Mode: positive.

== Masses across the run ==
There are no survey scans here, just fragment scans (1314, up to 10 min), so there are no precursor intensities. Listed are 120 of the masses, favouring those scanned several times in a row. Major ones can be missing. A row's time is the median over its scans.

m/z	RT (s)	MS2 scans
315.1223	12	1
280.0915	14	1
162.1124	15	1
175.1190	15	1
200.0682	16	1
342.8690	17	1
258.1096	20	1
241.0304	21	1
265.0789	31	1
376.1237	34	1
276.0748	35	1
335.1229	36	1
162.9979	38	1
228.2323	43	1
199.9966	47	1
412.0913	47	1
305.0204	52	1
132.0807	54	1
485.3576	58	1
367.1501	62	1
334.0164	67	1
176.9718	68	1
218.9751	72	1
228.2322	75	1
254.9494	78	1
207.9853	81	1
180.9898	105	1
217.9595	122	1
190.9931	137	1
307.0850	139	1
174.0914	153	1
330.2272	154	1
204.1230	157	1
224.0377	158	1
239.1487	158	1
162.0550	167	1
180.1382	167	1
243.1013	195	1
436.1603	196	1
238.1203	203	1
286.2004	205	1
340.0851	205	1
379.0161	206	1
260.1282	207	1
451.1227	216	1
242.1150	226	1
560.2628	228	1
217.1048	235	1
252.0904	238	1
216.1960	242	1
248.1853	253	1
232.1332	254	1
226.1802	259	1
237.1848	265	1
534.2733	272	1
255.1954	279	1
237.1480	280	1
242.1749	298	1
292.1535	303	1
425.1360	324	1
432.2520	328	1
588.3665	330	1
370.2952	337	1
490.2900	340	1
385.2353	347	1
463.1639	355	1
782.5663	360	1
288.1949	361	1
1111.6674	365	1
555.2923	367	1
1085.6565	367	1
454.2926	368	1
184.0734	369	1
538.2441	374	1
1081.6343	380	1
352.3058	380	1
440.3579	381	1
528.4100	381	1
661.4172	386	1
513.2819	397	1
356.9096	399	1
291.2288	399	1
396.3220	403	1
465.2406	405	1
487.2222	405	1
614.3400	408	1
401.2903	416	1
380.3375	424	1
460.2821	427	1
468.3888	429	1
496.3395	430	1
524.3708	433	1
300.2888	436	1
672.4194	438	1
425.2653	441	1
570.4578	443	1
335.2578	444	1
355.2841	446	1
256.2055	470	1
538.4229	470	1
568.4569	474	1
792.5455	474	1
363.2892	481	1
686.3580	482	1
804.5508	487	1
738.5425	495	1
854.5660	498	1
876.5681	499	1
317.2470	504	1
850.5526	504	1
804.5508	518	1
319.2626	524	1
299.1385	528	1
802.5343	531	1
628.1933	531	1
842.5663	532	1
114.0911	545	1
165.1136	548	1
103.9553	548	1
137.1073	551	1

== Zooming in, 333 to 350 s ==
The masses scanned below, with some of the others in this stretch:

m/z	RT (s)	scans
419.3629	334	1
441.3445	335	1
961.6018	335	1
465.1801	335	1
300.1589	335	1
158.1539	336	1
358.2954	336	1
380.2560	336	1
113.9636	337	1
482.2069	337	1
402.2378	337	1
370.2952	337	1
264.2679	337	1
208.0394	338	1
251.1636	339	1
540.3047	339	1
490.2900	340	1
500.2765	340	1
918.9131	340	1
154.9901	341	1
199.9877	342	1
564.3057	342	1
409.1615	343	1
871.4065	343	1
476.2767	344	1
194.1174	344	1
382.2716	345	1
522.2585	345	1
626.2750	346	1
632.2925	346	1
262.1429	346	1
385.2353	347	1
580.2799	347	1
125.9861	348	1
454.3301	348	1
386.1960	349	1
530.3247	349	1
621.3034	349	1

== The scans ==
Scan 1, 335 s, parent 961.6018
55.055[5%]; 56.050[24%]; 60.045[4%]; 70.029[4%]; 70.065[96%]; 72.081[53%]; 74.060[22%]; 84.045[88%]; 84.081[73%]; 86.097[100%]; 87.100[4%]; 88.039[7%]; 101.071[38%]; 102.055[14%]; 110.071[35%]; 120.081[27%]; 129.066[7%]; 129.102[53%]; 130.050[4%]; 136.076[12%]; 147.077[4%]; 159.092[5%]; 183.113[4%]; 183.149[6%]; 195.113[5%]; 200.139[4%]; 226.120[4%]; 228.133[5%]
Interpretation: Low-mass fragments fit 159.092 C10H11N2+, 136.076 C8H10NO+, 129.102 C6H13N2O+, 129.066 C5H9N2O2+, 120.081 C8H10N+, 110.071 C5H8N3+, 102.055 C4H8NO2+, 101.071 C4H9N2O+, 88.039 C3H6NO2+, 86.097 C5H12N+, 84.081 C5H10N+, 84.045 C4H6NO+, 74.060 C3H8NO+, 72.081 C4H10N+, 70.065 C4H8N+, 56.050 C3H6N+, 55.055 C4H7+. Commonly read as 120.081 (phenylalanine immonium), 110.071 (histidine immonium), 86.097 (leucine or isoleucine immonium), though other structures fit.

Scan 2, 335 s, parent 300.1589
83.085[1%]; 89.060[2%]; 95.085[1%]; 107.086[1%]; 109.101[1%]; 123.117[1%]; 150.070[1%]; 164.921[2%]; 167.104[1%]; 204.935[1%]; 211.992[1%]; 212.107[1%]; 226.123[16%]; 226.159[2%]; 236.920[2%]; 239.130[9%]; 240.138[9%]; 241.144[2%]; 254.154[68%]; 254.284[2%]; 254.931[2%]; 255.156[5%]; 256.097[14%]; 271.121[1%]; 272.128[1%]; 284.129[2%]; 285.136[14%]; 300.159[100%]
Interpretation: Best ion formula, uncertain: C18H22NO3+. This scan alone may not settle the call. Estimated probability 0.74.
Assigned peaks:
300.159 C18H22NO3+ (precursor)
285.136 C17H19NO3+•
256.097 C15H14NO3+ (loss of C3H8)
254.154 C17H20NO+ (loss of CH2O2)
240.138 C16H18NO+ (loss of C2H4O2)
239.130 C16H17NO+•
226.123 C15H16NO+ (loss of C3H6O2)

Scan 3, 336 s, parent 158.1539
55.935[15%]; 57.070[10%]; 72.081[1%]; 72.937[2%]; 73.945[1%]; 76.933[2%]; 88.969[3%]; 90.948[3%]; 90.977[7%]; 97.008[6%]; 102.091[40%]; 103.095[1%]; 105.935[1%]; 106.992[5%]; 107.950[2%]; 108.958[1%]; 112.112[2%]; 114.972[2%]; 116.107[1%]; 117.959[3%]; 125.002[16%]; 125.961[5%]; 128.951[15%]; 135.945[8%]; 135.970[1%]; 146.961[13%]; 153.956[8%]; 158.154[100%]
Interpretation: Likely formula C9H19NO ([M+H]+, ion C9H20NO+).

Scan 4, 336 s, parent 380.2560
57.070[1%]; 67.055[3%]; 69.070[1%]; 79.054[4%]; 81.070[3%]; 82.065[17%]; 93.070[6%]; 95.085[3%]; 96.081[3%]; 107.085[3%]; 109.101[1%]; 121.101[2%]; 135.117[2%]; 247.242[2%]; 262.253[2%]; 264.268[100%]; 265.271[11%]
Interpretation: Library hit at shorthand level: SPBP 18:1;O2 | C18H38NO5P | [M+H]+. Compound class: sphingoid base phosphate.
Assigned peaks:
135.117 C10H15+
121.101 C9H13+
109.101 C8H13+
107.085 C8H11+
96.081 C6H10N+
95.085 C7H11+
93.070 C7H9+
82.065 C5H8N+
81.070 C6H9+
79.054 C6H7+
69.070 C5H9+
67.055 C5H7+
57.070 C4H9+

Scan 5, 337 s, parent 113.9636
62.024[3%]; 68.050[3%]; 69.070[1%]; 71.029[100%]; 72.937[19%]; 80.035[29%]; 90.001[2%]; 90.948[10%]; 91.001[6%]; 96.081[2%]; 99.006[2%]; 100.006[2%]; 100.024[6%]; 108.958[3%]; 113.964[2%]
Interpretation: Probably not a sample metabolite as such: iron adduct ion, FeC2H4NO+. This scan alone may not settle the call. Estimated probability 0.95.

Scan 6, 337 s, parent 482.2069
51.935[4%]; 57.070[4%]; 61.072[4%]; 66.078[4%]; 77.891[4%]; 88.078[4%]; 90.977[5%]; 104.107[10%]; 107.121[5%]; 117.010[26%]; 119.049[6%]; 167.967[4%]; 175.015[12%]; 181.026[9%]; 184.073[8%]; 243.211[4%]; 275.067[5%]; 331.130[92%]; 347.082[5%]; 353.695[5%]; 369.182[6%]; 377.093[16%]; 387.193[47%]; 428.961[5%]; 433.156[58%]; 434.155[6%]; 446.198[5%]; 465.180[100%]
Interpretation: Best ion formula, uncertain: C20H38NO8P2+.

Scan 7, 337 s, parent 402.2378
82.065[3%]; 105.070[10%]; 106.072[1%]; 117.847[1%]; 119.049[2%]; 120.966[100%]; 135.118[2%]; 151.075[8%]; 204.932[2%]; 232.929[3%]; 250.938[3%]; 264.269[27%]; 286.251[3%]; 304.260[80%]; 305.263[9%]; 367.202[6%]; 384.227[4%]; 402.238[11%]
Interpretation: Appears at about the same time as scan 4, and together they fit one molecule, C18H38NO5P, as [M+H]+ there and [M+Na]+ here. So this ion is probably C18H38NNaO5P+.

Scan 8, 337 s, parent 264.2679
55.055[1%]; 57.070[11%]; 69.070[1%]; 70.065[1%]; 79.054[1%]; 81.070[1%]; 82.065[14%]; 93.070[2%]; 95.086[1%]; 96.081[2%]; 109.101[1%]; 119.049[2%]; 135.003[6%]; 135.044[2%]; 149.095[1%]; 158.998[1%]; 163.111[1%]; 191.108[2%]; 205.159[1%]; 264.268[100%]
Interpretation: Best ion formula, uncertain: C18H34N+. Estimated probability 0.76.
Assigned peaks:
264.268 C18H34N+ (precursor)
109.101 C8H13+
96.081 C6H10N+
95.086 C7H11+
93.070 C7H9+
82.065 C5H8N+
81.070 C6H9+
79.054 C6H7+
70.065 C4H8N+
69.070 C5H9+
57.070 C4H9+
55.055 C4H7+

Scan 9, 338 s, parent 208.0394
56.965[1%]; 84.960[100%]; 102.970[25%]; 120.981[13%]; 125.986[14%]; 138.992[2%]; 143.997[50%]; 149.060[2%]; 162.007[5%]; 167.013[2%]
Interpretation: Probably not a sample metabolite as such: calcium adduct ion, CaC7H10N3O2+. Estimated probability 0.80.

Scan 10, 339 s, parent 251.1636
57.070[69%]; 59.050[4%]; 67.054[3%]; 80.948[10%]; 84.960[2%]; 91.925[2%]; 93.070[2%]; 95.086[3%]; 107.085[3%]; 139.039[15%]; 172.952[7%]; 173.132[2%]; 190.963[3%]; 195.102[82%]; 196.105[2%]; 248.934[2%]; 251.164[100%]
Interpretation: Tentatively 3,5-Di-Tert-Butyl-4-Hydroxybenzoic Acid, CC(C)(C)c1cc(C(=O)O)cc(C(C)(C)C)c1O (C15H22O3, [M+H]+). Estimated probability 0.69. Likely class: Benzene and substituted derivatives.
Assigned peaks:
251.164 C15H23O3+ (precursor)
195.102 C11H15O3+ (loss of C4H8)
139.039 C7H7O3+
67.054 C5H7+
59.050 C3H7O+
57.070 C4H9+
Ranked candidates for C15H22O3 [M+H]+:
3,5-Di-Tert-Butyl-4-Hydroxybenzoic Acid, CC(C)(C)c1cc(C(=O)O)cc(C(C)(C)C)c1O (0.69)
other (0.31)

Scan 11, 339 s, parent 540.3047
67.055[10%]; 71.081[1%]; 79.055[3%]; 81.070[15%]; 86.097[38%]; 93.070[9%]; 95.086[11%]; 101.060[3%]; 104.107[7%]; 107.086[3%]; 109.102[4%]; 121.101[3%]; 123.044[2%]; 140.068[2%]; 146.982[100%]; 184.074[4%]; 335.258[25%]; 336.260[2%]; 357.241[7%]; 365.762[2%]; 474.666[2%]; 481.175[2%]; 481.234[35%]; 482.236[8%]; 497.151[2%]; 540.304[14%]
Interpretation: A weak lead: LPC 18:3, C26H48NO7P, [M+Na]+. Estimated probability 0.64.
Assigned peaks:
540.304 C26H48NNaO7P+ (precursor)
481.234 C23H39NaO7P+ (loss of C3H9N)
335.258 C21H35O3+
146.982 C2H5NaO4P+
104.107 C5H14NO+
95.086 C7H11+
93.070 C7H9+
86.097 C5H12N+
81.070 C6H9+
67.055 C5H7+

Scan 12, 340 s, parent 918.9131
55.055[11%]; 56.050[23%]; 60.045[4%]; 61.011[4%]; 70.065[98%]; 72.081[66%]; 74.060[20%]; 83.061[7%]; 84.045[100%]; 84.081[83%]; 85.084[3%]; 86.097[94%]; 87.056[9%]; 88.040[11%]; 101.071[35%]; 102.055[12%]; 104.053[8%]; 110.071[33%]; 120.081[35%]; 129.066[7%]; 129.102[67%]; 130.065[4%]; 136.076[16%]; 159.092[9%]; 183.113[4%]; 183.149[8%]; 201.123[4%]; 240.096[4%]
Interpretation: Low-mass fragments fit 159.092 C10H11N2+, 136.076 C8H10NO+, 129.102 C6H13N2O+, 129.066 C5H9N2O2+, 120.081 C8H10N+, 110.071 C5H8N3+, 102.055 C4H8NO2+, 101.071 C4H9N2O+, 88.040 C3H6NO2+, 87.056 C3H7N2O+, 86.097 C5H12N+, 84.081 C5H10N+, 84.045 C4H6NO+, 83.061 C4H7N2+, 74.060 C3H8NO+, 72.081 C4H10N+, 70.065 C4H8N+, 56.050 C3H6N+, 55.055 C4H7+. Commonly read as 136.076 (tyrosine immonium), 120.081 (phenylalanine immonium), 110.071 (histidine immonium), though other structures fit.

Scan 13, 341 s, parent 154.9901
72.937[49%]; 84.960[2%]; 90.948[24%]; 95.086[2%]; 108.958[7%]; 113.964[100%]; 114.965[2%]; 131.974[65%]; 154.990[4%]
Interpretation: Reads as inorganic or metal-containing ion. Estimated probability 0.80.

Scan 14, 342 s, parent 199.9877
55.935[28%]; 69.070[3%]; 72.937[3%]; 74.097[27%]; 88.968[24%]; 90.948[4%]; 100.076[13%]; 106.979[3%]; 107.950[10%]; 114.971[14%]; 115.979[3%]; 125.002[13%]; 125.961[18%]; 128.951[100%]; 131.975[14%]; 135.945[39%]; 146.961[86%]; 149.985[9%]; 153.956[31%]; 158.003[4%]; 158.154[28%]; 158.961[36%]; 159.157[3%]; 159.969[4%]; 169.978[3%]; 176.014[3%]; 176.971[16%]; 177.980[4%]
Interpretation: Reads as inorganic or metal-containing ion. Estimated probability 0.80.

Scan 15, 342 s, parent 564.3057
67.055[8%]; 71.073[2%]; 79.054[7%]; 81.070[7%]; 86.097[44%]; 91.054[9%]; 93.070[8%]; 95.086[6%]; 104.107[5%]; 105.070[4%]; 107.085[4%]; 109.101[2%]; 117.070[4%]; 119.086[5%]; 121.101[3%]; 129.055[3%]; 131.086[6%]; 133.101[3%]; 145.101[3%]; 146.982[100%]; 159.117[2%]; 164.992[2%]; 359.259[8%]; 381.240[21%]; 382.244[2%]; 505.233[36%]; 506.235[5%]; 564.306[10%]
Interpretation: Likely the lipid LPC 20:5 (C28H48NO7P, [M+Na]+). Estimated probability 0.81.
Assigned peaks:
564.306 C28H48NNaO7P+ (precursor)
505.233 C25H39NaO7P+ (loss of C3H9N)
359.259 C23H35O3+
146.982 C2H5NaO4P+
131.086 C10H11+
119.086 C9H11+
117.070 C9H9+
105.070 C8H9+
104.107 C5H14NO+
95.086 C7H11+
93.070 C7H9+
91.054 C7H7+
86.097 C5H12N+
81.070 C6H9+
79.054 C6H7+
67.055 C5H7+

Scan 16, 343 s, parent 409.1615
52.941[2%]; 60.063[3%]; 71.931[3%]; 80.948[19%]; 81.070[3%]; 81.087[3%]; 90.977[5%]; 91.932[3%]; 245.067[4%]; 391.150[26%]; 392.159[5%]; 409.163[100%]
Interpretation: Neutral losses: H2O to 391.150. Low-mass fragments fit 81.070 C6H9+.

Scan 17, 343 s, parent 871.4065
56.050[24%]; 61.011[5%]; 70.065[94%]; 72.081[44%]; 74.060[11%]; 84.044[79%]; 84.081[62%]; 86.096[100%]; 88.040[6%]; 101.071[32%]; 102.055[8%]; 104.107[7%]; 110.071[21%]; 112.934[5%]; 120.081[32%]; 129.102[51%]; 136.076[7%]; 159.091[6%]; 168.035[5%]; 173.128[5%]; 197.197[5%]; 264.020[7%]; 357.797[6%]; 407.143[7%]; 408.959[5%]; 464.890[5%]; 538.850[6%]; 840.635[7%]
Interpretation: Low-mass fragments fit 136.076 C8H10NO+, 129.102 C6H13N2O+, 120.081 C8H10N+, 110.071 C5H8N3+, 104.107 C5H14NO+, 102.055 C4H8NO2+, 101.071 C4H9N2O+, 86.096 C5H12N+, 84.081 C5H10N+, 84.044 C4H6NO+, 74.060 C3H8NO+, 72.081 C4H10N+, 70.065 C4H8N+, 56.050 C3H6N+. Commonly read as 120.081 (phenylalanine immonium), 110.071 (histidine immonium), 86.096 (leucine or isoleucine immonium), though other structures fit.

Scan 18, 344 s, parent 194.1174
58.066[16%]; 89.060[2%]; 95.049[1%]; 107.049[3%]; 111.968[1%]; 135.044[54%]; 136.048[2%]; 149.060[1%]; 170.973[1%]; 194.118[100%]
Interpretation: Tentatively (4-carboxyphenyl)methyl-trimethylazanium, C[N+](C)(C)Cc1ccc(C(=O)O)cc1 (C11H16NO2, [M]+). Estimated probability 0.58.
Assigned peaks:
194.118 C11H16NO2+ (precursor)
135.044 C8H7O2+ (loss of C3H9N)
107.049 C7H7O+ (loss of C4H9NO)
58.066 C3H8N+
Ranked candidates for C11H16NO2 [M]+:
(4-carboxyphenyl)methyl-trimethylazanium, C[N+](C)(C)Cc1ccc(C(=O)O)cc1 (0.58)
(3-carboxyphenyl)methyl-trimethylazanium, C[N+](C)(C)Cc1cccc(C(=O)O)c1 (0.06)
other (0.36)

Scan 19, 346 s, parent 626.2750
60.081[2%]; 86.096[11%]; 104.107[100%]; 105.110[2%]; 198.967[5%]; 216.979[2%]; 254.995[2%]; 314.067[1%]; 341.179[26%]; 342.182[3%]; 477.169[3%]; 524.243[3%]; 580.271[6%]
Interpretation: Low-mass fragments fit 104.107 C5H14NO+, 86.096 C5H12N+. Commonly read as 104.107 (choline), though other structures fit.

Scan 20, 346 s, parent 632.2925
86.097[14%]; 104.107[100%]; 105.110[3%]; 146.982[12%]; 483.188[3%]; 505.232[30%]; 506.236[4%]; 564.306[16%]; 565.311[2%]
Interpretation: Low-mass fragments fit 104.107 C5H14NO+, 86.097 C5H12N+. Commonly read as 104.107 (choline), though other structures fit.

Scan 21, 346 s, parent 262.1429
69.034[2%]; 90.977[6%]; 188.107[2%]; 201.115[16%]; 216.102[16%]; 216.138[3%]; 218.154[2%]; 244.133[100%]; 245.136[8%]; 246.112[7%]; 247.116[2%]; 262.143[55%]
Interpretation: Likely formula C15H19NO3 ([M+H]+, ion C15H20NO3+). Estimated probability 0.84.
Assigned peaks:
262.143 C15H20NO3+ (precursor)
246.112 C14H16NO3+ (loss of CH4)
244.133 C15H18NO2+ (loss of H2O)
216.102 C13H14NO2+ (loss of C2H6O)
201.115 C13H15NO+•
Ranked candidates for C15H19NO3 [M+H]+:
CCN(CC)c1ccc2c(C)c(CO)c(=O)oc2c1 (0.36)
other (0.64)

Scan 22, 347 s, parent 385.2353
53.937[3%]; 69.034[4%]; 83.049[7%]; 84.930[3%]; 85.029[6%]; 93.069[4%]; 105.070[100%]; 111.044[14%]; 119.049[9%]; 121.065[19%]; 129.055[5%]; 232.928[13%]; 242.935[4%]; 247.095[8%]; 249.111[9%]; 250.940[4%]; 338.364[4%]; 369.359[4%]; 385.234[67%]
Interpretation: Best ion formula, uncertain: C22H34NaO4+. This scan alone may not settle the call. Estimated probability 0.69.
Assigned peaks:
385.234 C22H34NaO4+ (precursor)
129.055 C6H9O3+
121.065 C8H9O+
119.049 C8H7O+
111.044 C6H7O2+
105.070 C8H9+
85.029 C4H5O2+
83.049 C5H7O+

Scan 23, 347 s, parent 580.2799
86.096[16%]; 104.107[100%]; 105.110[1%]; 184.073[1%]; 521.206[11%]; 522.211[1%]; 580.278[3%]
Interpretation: A weak lead: LPC 20:5, C28H48NO7P, [M+K]+. Estimated probability 0.60.
Assigned peaks:
580.278 C28H48KNO7P+ (precursor)
521.206 C25H39KO7P+ (loss of C3H9N)
104.107 C5H14NO+
86.096 C5H12N+

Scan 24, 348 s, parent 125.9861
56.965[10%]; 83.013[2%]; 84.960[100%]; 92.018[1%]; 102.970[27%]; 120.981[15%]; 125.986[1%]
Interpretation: Probably not a sample metabolite as such: calcium adduct ion, CaC3H4NO2+. Estimated probability 0.65.

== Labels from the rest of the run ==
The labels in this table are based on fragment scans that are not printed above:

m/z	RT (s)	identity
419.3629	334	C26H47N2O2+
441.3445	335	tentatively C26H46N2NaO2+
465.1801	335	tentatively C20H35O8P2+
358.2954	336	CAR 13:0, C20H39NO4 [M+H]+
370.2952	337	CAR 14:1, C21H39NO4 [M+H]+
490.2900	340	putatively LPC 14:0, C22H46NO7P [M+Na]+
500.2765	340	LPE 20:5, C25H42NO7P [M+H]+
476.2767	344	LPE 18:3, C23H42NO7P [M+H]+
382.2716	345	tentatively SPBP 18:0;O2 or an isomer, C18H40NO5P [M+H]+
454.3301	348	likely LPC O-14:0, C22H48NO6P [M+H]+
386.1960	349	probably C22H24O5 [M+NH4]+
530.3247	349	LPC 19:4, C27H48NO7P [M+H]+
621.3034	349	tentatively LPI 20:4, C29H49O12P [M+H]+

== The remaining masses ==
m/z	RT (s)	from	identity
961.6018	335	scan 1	unlabelled
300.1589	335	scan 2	tentatively C18H22NO3+
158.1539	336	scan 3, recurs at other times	probably C9H19NO [M+H]+ (perhaps background, or a peak's tail)
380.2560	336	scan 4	putatively SPBP 18:1;O2, C18H38NO5P [M+H]+
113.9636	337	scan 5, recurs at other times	probably an iron adduct ion (perhaps background, or a peak's tail)
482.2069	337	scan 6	tentatively C20H38NO8P2+
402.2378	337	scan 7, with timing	probably [M+Na]+ of the molecule that gives 380.2560 (putatively SPBP 18:1;O2)
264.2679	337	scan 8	tentatively C18H34N+
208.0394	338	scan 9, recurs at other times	probably a calcium adduct ion (perhaps background, or a peak's tail)
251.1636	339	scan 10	tentatively 3,5-Di-Tert-Butyl-4-Hydroxybenzoic Acid, C15H22O3 [M+H]+, usually a lab contaminant
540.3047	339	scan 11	tentatively LPC 18:3, C26H48NO7P [M+Na]+
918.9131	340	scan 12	unlabelled
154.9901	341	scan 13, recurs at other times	probably an inorganic or metal-containing ion (perhaps background, or a peak's tail)
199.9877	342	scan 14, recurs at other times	probably an inorganic or metal-containing ion (perhaps background, or a peak's tail)
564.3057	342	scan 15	likely LPC 20:5, C28H48NO7P [M+Na]+
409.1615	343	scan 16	unlabelled
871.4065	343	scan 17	unlabelled
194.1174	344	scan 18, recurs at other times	tentatively (4-carboxyphenyl)methyl-trimethylazanium, C11H16NO2 [M]+, usually a lab contaminant (perhaps background, or a peak's tail)
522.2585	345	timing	probably [M+Na]+ of the molecule that gives 500.2765 (LPE 20:5)
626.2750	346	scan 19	unlabelled
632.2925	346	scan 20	unlabelled
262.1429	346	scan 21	probably C15H19NO3 [M+H]+
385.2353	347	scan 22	tentatively C22H34NaO4+
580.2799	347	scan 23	tentatively LPC 20:5, C28H48NO7P [M+K]+
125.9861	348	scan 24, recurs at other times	probably a calcium adduct ion (perhaps background, or a peak's tail)

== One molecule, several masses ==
- At 336 s, 2 masses probably come from one molecule, putatively SPBP 18:1;O2 (C18H38NO5P): 380.2560 [M+H]+ and 402.2378 [M+Na]+.
- At 340 s, 2 masses probably come from one molecule, LPE 20:5 (C25H42NO7P): 500.2765 [M+H]+ and 522.2585 [M+Na]+.